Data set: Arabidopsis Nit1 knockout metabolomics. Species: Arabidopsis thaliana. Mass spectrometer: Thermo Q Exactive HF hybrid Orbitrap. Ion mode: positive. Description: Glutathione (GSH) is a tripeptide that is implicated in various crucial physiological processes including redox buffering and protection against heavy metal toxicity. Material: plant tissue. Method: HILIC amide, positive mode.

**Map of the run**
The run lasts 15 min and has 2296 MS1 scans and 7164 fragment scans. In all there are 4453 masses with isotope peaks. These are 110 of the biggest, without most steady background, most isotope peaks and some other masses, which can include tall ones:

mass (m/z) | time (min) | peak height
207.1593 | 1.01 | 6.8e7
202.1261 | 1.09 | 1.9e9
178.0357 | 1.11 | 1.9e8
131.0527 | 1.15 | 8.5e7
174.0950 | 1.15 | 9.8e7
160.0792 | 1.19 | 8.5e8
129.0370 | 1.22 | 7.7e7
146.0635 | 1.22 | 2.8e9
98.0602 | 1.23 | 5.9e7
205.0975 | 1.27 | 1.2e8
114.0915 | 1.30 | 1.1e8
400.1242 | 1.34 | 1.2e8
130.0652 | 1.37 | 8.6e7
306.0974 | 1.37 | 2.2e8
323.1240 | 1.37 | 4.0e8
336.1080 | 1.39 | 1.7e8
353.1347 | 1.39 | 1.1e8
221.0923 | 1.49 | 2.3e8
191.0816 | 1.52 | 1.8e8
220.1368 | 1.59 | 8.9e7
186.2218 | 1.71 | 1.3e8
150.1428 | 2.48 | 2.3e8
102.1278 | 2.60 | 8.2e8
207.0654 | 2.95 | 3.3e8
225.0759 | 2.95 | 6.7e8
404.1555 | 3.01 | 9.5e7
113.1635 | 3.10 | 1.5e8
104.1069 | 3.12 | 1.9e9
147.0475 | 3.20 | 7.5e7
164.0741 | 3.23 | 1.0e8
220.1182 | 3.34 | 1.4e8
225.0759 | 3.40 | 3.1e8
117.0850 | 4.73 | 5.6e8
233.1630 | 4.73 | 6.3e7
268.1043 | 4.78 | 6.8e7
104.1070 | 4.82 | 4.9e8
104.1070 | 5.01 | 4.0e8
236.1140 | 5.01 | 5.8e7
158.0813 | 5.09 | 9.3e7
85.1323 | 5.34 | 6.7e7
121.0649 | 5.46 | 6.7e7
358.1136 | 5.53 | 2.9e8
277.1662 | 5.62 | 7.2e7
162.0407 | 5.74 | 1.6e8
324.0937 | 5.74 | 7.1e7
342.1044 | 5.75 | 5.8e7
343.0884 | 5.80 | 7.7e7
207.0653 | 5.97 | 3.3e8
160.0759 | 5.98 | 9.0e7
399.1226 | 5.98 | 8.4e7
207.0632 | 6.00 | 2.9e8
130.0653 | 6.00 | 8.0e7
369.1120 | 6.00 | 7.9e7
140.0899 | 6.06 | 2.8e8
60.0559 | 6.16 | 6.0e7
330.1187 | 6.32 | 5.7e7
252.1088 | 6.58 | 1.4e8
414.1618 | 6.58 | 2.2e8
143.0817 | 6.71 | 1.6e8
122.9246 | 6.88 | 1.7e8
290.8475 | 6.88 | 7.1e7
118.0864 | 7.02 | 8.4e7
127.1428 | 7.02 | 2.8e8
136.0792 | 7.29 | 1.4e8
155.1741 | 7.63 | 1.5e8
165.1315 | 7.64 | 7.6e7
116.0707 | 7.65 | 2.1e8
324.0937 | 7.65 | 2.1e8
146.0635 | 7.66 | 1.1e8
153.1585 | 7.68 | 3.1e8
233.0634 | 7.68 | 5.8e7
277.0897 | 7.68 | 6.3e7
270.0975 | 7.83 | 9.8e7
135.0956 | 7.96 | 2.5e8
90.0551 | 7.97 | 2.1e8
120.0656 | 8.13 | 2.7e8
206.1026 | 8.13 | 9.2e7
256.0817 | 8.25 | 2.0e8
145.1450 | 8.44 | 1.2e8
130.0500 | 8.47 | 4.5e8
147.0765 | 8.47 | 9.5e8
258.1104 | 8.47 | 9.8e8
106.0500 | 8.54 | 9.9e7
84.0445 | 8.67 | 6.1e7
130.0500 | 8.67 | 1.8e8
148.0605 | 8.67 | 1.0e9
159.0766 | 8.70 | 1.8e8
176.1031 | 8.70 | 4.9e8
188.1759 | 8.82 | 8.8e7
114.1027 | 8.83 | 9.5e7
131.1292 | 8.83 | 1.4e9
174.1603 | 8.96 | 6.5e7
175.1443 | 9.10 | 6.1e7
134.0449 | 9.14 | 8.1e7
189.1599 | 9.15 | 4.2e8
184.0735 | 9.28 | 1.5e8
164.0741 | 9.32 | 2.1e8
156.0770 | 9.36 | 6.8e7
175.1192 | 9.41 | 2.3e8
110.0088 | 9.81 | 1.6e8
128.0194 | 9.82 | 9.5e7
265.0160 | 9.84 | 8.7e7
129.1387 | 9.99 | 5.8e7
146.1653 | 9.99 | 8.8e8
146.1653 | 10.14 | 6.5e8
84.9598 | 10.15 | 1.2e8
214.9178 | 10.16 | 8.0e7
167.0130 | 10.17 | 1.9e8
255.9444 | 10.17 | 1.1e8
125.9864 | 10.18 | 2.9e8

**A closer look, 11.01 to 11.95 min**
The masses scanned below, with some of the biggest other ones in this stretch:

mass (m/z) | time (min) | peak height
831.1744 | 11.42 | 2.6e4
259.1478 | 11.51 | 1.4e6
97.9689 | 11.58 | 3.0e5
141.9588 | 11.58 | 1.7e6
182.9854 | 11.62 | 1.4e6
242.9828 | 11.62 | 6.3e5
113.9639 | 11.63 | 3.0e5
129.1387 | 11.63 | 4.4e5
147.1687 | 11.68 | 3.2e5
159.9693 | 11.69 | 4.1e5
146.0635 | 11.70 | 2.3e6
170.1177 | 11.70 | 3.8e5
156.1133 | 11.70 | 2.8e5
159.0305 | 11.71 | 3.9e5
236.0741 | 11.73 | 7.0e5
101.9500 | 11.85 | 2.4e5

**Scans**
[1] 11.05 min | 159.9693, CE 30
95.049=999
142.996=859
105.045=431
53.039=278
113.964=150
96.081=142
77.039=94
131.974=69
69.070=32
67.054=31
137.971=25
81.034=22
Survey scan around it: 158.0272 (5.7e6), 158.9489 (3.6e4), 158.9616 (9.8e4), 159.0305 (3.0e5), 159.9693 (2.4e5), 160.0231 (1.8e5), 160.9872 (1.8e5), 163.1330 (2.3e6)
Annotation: Losses from the precursor: CH2O2 to 113.964.

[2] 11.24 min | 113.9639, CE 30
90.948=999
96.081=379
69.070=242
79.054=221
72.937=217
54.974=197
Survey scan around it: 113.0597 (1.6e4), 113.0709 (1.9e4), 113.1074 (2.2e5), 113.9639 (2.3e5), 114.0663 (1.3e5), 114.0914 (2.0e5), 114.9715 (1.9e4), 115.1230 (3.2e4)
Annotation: Reads as iron adduct ion (FeC2H4NO+). The spectrum may be mixed.

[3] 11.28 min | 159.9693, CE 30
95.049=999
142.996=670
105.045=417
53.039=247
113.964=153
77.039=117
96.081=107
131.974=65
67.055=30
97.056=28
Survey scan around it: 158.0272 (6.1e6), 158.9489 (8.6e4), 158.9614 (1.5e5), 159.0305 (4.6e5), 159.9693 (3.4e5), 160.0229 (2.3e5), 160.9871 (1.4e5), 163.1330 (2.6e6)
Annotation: Losses from the precursor: CH2O2 to 113.964.

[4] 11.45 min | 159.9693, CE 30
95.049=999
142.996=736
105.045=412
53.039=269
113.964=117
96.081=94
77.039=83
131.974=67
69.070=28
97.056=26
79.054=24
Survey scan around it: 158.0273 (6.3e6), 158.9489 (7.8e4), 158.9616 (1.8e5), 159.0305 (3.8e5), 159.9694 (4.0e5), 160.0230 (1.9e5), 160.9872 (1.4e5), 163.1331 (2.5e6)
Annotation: Losses from the precursor: CH2O2 to 113.964.

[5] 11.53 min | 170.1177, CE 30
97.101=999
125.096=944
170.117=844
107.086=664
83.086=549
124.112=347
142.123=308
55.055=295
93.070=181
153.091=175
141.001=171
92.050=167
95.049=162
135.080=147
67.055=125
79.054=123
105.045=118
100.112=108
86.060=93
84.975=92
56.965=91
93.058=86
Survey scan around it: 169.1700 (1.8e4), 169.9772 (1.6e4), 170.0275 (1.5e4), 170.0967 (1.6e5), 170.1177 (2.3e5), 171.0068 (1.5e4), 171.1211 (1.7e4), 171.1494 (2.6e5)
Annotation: Ion formula C9H16NO2+; adduct and structure open.
Chance of each structure for C9H17NO3 [M+H-H2O]+: 10% 9-amino-9-oxononanoic acid, NC(=O)CCCCCCCC(=O)O; 90% something else
Peak formulas, by exact mass: 55.055 C4H7+ (loss of C5H9NO2); 67.055 C5H7+ (loss of C4H9NO2); 79.054 C6H7+ (loss of C3H9NO2); 83.086 C6H11+ (loss of C3H5NO2); 86.060 C4H8NO+ (loss of C5H8O); 92.050 C6H6N+; 93.070 C7H9+ (loss of C2H7NO2); 95.049 C6H7O+ (loss of C3H9NO); 97.101 C7H13+ (loss of C2H3NO2); 100.112 C6H14N+ (loss of C3H2O2); 107.086 C8H11+ (loss of CH5NO2); 124.112 C8H14N+ (loss of CH2O2); 125.096 C8H13O+ (loss of CH3NO); 135.080 C9H11O+ (loss of H2O + NH3); 142.123 C8H16NO+ (loss of CO); 153.091 C9H13O2+ (loss of NH3); 170.117 C9H16NO2+ precursor

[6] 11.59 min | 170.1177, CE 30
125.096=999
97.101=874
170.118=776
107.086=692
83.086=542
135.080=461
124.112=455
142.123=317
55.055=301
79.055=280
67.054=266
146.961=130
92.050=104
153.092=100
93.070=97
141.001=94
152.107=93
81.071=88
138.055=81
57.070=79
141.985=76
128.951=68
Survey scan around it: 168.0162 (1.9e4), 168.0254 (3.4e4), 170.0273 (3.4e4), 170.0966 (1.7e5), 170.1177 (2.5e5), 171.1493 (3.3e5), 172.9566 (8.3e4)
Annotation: Ion formula C9H16NO2+; adduct and structure open.
Chance of each structure for C9H17NO3 [M+H-H2O]+: 10% 9-amino-9-oxononanoic acid, NC(=O)CCCCCCCC(=O)O; 90% something else
Peak formulas, by exact mass: 55.055 C4H7+ (loss of C5H9NO2); 57.070 C4H9+ (loss of C5H7NO2); 67.054 C5H7+ (loss of C4H9NO2); 79.055 C6H7+ (loss of C3H9NO2); 81.071 C6H9+ (loss of C3H7NO2); 83.086 C6H11+ (loss of C3H5NO2); 92.050 C6H6N+; 93.070 C7H9+ (loss of C2H7NO2); 97.101 C7H13+ (loss of C2H3NO2); 107.086 C8H11+ (loss of CH5NO2); 124.112 C8H14N+ (loss of CH2O2); 125.096 C8H13O+ (loss of CH3NO); 135.080 C9H11O+ (loss of H2O + NH3); 142.123 C8H16NO+ (loss of CO); 152.107 C9H14NO+ (loss of H2O); 153.092 C9H13O2+ (loss of NH3); 170.118 C9H16NO2+ precursor

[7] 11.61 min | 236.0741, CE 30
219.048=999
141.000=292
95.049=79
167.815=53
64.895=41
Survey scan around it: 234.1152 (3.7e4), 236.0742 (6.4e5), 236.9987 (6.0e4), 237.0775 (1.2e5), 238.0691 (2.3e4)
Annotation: [M+NH4]+ of C12H10O2S: Diphenylsulfone, O=S(=O)(c1ccccc1)c1ccccc1. Class: Benzene and substituted derivatives.
Chance of each structure for C12H10O2S [M+NH4]+: 95% Diphenylsulfone, O=S(=O)(c1ccccc1)c1ccccc1; 5% something else
Peak formulas, by exact mass: 95.049 C6H7O+ (loss of C6H7NOS); 141.000 C6H5O2S+ (piece *S(=O)(=O)c1ccccc1); 219.048 C12H11O2S+ (loss of NH3)

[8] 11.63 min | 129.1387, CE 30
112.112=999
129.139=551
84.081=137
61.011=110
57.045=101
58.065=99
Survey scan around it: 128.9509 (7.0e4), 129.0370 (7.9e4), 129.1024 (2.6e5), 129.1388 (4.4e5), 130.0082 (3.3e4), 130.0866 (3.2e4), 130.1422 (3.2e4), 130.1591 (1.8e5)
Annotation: Likely formula C7H16N2 ([M+H]+, ion C7H17N2+). Class: Organonitrogen compounds.
Chance of each structure for C7H16N2 [M+H]+: 23% 3-pyrrolidin-1-ylpropan-1-amine, NCCCN1CCCC1; 77% something else
Peak formulas, by exact mass: 57.045 C2H5N2+ (loss of C5H12); 58.065 C3H8N+ (loss of C4H9N); 84.081 C5H10N+ (loss of C2H7N); 112.112 C7H14N+ (loss of NH3); 129.139 C7H17N2+ precursor

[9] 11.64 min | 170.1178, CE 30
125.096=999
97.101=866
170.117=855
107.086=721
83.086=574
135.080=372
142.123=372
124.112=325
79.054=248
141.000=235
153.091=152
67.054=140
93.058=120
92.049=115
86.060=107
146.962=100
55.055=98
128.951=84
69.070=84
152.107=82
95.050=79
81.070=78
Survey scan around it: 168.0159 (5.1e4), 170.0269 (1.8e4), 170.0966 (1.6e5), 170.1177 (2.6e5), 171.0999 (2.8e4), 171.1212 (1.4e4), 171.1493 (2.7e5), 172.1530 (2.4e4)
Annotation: Ion formula C9H16NO2+; adduct and structure open.
Chance of each structure for C9H17NO3 [M+H-H2O]+: 10% 9-amino-9-oxononanoic acid, NC(=O)CCCCCCCC(=O)O; 90% something else
Peak formulas, by exact mass: 55.055 C4H7+ (loss of C5H9NO2); 67.054 C5H7+ (loss of C4H9NO2); 69.070 C5H9+ (loss of C4H7NO2); 79.054 C6H7+ (loss of C3H9NO2); 81.070 C6H9+ (loss of C3H7NO2); 83.086 C6H11+ (loss of C3H5NO2); 86.060 C4H8NO+ (loss of C5H8O); 92.049 C6H6N+; 93.058 C6H7N+•; 95.050 C6H7O+ (loss of C3H9NO); 97.101 C7H13+ (loss of C2H3NO2); 107.086 C8H11+ (loss of CH5NO2); 124.112 C8H14N+ (loss of CH2O2); 125.096 C8H13O+ (loss of CH3NO); 135.080 C9H11O+ (loss of H2O + NH3); 142.123 C8H16NO+ (loss of CO); 152.107 C9H14NO+ (loss of H2O); 153.091 C9H13O2+ (loss of NH3); 170.117 C9H16NO2+ precursor

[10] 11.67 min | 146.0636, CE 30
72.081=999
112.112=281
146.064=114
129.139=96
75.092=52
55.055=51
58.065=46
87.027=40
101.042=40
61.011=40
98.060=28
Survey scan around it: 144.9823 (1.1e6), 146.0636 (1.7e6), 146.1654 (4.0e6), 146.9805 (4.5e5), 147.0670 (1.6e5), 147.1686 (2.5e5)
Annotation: Likely formula C6H11NOS ([M+H]+, ion C6H12NOS+).
Chance of each structure for C6H11NOS [M+H]+: 12% 2-propan-2-yl-1,3-thiazolidin-4-one, CC(C)C1NC(=O)CS1; 5% 6,6-dimethylthiomorpholin-3-one, CC1(C)CNC(=O)CS1; 4% 2-propyl-1,3-thiazolidin-4-one, CCCC1NC(=O)CS1; 79% something else
Peak formulas, by exact mass: 55.055 C4H7+ (loss of C2H5NOS); 58.065 C3H8N+ (loss of C3H4OS); 72.081 C4H10N+ (loss of C2H2OS); 87.027 C4H7S+ (loss of C2H5NO); 146.064 C6H12NOS+ precursor

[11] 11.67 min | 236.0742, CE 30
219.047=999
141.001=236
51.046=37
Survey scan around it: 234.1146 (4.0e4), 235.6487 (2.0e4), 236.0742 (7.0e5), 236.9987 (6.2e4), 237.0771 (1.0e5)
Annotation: Ion formula C12H14NO2S+; adduct and structure open.
Peak formulas, by exact mass: 141.001 C6H5O2S+ (loss of C6H9N); 219.047 C12H11O2S+ (loss of NH3)

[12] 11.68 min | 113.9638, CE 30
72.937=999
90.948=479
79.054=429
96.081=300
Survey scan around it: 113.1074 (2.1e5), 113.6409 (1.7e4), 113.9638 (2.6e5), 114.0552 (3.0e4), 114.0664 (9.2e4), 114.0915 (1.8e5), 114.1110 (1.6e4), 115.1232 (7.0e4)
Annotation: Reads as iron adduct ion (FeC2H4NO+). This scan alone may not settle the call. The spectrum may be mixed.

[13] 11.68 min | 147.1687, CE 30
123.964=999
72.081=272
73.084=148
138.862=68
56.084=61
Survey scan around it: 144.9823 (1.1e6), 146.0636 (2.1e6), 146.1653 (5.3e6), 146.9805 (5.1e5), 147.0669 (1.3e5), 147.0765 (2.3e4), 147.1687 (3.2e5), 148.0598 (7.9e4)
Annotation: Ion formula C7H20N3+; adduct and structure open. What was isolated is the M+1 isotope of that ion. The spectrum may be mixed.

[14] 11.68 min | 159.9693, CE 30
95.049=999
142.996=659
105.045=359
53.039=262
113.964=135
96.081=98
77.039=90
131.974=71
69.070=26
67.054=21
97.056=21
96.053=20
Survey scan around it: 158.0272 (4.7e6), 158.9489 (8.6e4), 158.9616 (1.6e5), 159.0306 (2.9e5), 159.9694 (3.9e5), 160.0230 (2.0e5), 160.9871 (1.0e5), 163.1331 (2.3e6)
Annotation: Losses from the precursor: CH2O2 to 113.964.

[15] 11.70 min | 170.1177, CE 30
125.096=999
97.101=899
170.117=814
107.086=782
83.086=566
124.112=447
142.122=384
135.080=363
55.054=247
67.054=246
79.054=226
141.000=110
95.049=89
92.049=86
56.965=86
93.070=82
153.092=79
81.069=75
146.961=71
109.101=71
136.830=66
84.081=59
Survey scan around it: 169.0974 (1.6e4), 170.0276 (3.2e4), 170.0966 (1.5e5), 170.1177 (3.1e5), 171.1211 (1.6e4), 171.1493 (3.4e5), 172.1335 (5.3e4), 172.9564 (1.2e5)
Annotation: Ion formula C9H16NO2+; adduct and structure open.
Chance of each structure for C9H17NO3 [M+H-H2O]+: 10% 9-amino-9-oxononanoic acid, NC(=O)CCCCCCCC(=O)O; 90% something else
Peak formulas, by exact mass: 55.054 C4H7+ (loss of C5H9NO2); 67.054 C5H7+ (loss of C4H9NO2); 79.054 C6H7+ (loss of C3H9NO2); 81.069 C6H9+ (loss of C3H7NO2); 83.086 C6H11+ (loss of C3H5NO2); 84.081 C5H10N+ (loss of C4H6O2); 92.049 C6H6N+; 93.070 C7H9+ (loss of C2H7NO2); 95.049 C6H7O+ (loss of C3H9NO); 97.101 C7H13+ (loss of C2H3NO2); 107.086 C8H11+ (loss of CH5NO2); 109.101 C8H13+ (loss of CH3NO2); 124.112 C8H14N+ (loss of CH2O2); 125.096 C8H13O+ (loss of CH3NO); 135.080 C9H11O+ (loss of H2O + NH3); 142.122 C8H16NO+ (loss of CO); 153.092 C9H13O2+ (loss of NH3); 170.117 C9H16NO2+ precursor

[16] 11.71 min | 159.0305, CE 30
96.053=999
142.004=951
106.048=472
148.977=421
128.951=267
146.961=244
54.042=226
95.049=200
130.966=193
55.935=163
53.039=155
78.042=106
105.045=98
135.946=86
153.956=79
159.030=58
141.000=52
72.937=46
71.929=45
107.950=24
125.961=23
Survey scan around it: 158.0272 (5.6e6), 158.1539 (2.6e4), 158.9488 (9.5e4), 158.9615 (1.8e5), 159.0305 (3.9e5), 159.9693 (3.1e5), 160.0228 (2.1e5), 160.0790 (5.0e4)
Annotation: Losses from the precursor: NH3 to 142.004. Low-mass fragments fit 95.049 C6H7O+, 53.039 C4H5+.

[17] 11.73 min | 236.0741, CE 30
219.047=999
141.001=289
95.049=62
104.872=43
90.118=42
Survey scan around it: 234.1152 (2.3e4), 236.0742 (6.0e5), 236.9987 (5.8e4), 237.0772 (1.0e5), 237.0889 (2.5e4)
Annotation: [M+NH4]+ of C12H10O2S: Diphenylsulfone, O=S(=O)(c1ccccc1)c1ccccc1. Class: Benzene and substituted derivatives.
Chance of each structure for C12H10O2S [M+NH4]+: 95% Diphenylsulfone, O=S(=O)(c1ccccc1)c1ccccc1; 5% something else
Peak formulas, by exact mass: 95.049 C6H7O+ (loss of C6H7NOS); 141.001 C6H5O2S+ (piece *S(=O)(=O)c1ccccc1); 219.047 C12H11O2S+ (loss of NH3)

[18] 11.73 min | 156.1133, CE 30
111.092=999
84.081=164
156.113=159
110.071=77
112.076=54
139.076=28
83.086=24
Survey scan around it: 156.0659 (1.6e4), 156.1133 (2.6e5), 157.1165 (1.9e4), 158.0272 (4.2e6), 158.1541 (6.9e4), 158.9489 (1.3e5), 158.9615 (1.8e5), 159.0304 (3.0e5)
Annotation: Likely formula C7H13N3O ([M+H]+, ion C7H14N3O+). Class: Carboxylic acids and derivatives.
Peak formulas, by exact mass: 84.081 C5H10N+ (loss of C2H4N2O); 110.071 C5H8N3+ (loss of C2H6O); 111.092 C6H11N2+ (loss of CH3NO); 112.076 C6H10NO+ (loss of CH4N2); 156.113 C7H14N3O+ precursor

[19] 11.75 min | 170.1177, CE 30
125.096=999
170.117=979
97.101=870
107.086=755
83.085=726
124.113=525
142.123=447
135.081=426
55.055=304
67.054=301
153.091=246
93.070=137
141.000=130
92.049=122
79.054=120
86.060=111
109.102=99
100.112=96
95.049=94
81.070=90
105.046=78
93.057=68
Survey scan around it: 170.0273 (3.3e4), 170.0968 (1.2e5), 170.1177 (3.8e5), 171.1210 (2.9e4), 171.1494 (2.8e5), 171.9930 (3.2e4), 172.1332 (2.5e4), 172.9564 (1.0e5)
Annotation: Ion formula C9H16NO2+; adduct and structure open.
Peak formulas, by exact mass: 55.055 C4H7+ (loss of C5H9NO2); 67.054 C5H7+ (loss of C4H9NO2); 79.054 C6H7+ (loss of C3H9NO2); 81.070 C6H9+ (loss of C3H7NO2); 83.085 C6H11+ (loss of C3H5NO2); 86.060 C4H8NO+ (loss of C5H8O); 92.049 C6H6N+; 93.070 C7H9+ (loss of C2H7NO2); 95.049 C6H7O+ (loss of C3H9NO); 97.101 C7H13+ (loss of C2H3NO2); 100.112 C6H14N+ (loss of C3H2O2); 107.086 C8H11+ (loss of CH5NO2); 109.102 C8H13+ (loss of CH3NO2); 124.113 C8H14N+ (loss of CH2O2); 125.096 C8H13O+ (loss of CH3NO); 135.081 C9H11O+ (loss of H2O + NH3); 142.123 C8H16NO+ (loss of CO); 153.091 C9H13O2+ (loss of NH3); 170.117 C9H16NO2+ precursor

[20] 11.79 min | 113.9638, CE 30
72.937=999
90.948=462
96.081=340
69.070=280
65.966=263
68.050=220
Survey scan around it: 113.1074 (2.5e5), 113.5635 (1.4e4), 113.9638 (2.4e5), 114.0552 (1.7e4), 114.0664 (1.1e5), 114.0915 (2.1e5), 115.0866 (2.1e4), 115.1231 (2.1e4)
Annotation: Reads as iron adduct ion (FeC2H4NO+). The spectrum may be mixed.

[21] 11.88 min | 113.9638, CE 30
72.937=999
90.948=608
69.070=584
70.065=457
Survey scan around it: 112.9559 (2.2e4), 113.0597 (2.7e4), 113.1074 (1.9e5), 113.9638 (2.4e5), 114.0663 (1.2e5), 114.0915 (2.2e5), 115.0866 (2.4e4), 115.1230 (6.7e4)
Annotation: Reads as iron adduct ion (FeC2H4NO+). This scan alone may not settle the call. The spectrum may be mixed.

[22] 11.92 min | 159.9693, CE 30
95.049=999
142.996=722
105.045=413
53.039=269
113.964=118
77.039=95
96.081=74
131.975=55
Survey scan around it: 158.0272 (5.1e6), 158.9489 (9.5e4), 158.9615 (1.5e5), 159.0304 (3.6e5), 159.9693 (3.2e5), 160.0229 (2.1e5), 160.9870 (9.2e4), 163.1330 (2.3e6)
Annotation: Losses from the precursor: CH2O2 to 113.964.

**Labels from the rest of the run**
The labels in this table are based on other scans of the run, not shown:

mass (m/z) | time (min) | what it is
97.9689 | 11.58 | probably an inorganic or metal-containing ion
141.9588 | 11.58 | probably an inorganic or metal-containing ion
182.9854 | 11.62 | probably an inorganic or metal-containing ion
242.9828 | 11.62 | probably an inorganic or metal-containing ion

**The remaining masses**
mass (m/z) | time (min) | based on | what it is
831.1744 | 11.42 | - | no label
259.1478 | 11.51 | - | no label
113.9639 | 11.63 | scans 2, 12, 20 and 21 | probably an iron adduct ion
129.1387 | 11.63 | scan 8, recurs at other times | probably C7H16N2 [M+H]+ (perhaps background, or a peak's tail)
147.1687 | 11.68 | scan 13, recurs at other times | perhaps an isotope peak of C7H20N3+ (perhaps background, or a peak's tail)
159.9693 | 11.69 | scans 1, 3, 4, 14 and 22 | no label
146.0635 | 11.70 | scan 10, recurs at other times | probably C6H11NOS [M+H]+ (perhaps background, or a peak's tail)
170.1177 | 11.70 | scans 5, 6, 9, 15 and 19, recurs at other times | C9H16NO2+ (perhaps background, or a peak's tail)
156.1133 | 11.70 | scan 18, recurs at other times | probably C7H13N3O [M+H]+ (perhaps background, or a peak's tail)
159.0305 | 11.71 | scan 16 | no label
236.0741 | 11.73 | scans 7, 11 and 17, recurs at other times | Diphenylsulfone, C12H10O2S [M+NH4]+, usually a lab contaminant (perhaps background, or a peak's tail)
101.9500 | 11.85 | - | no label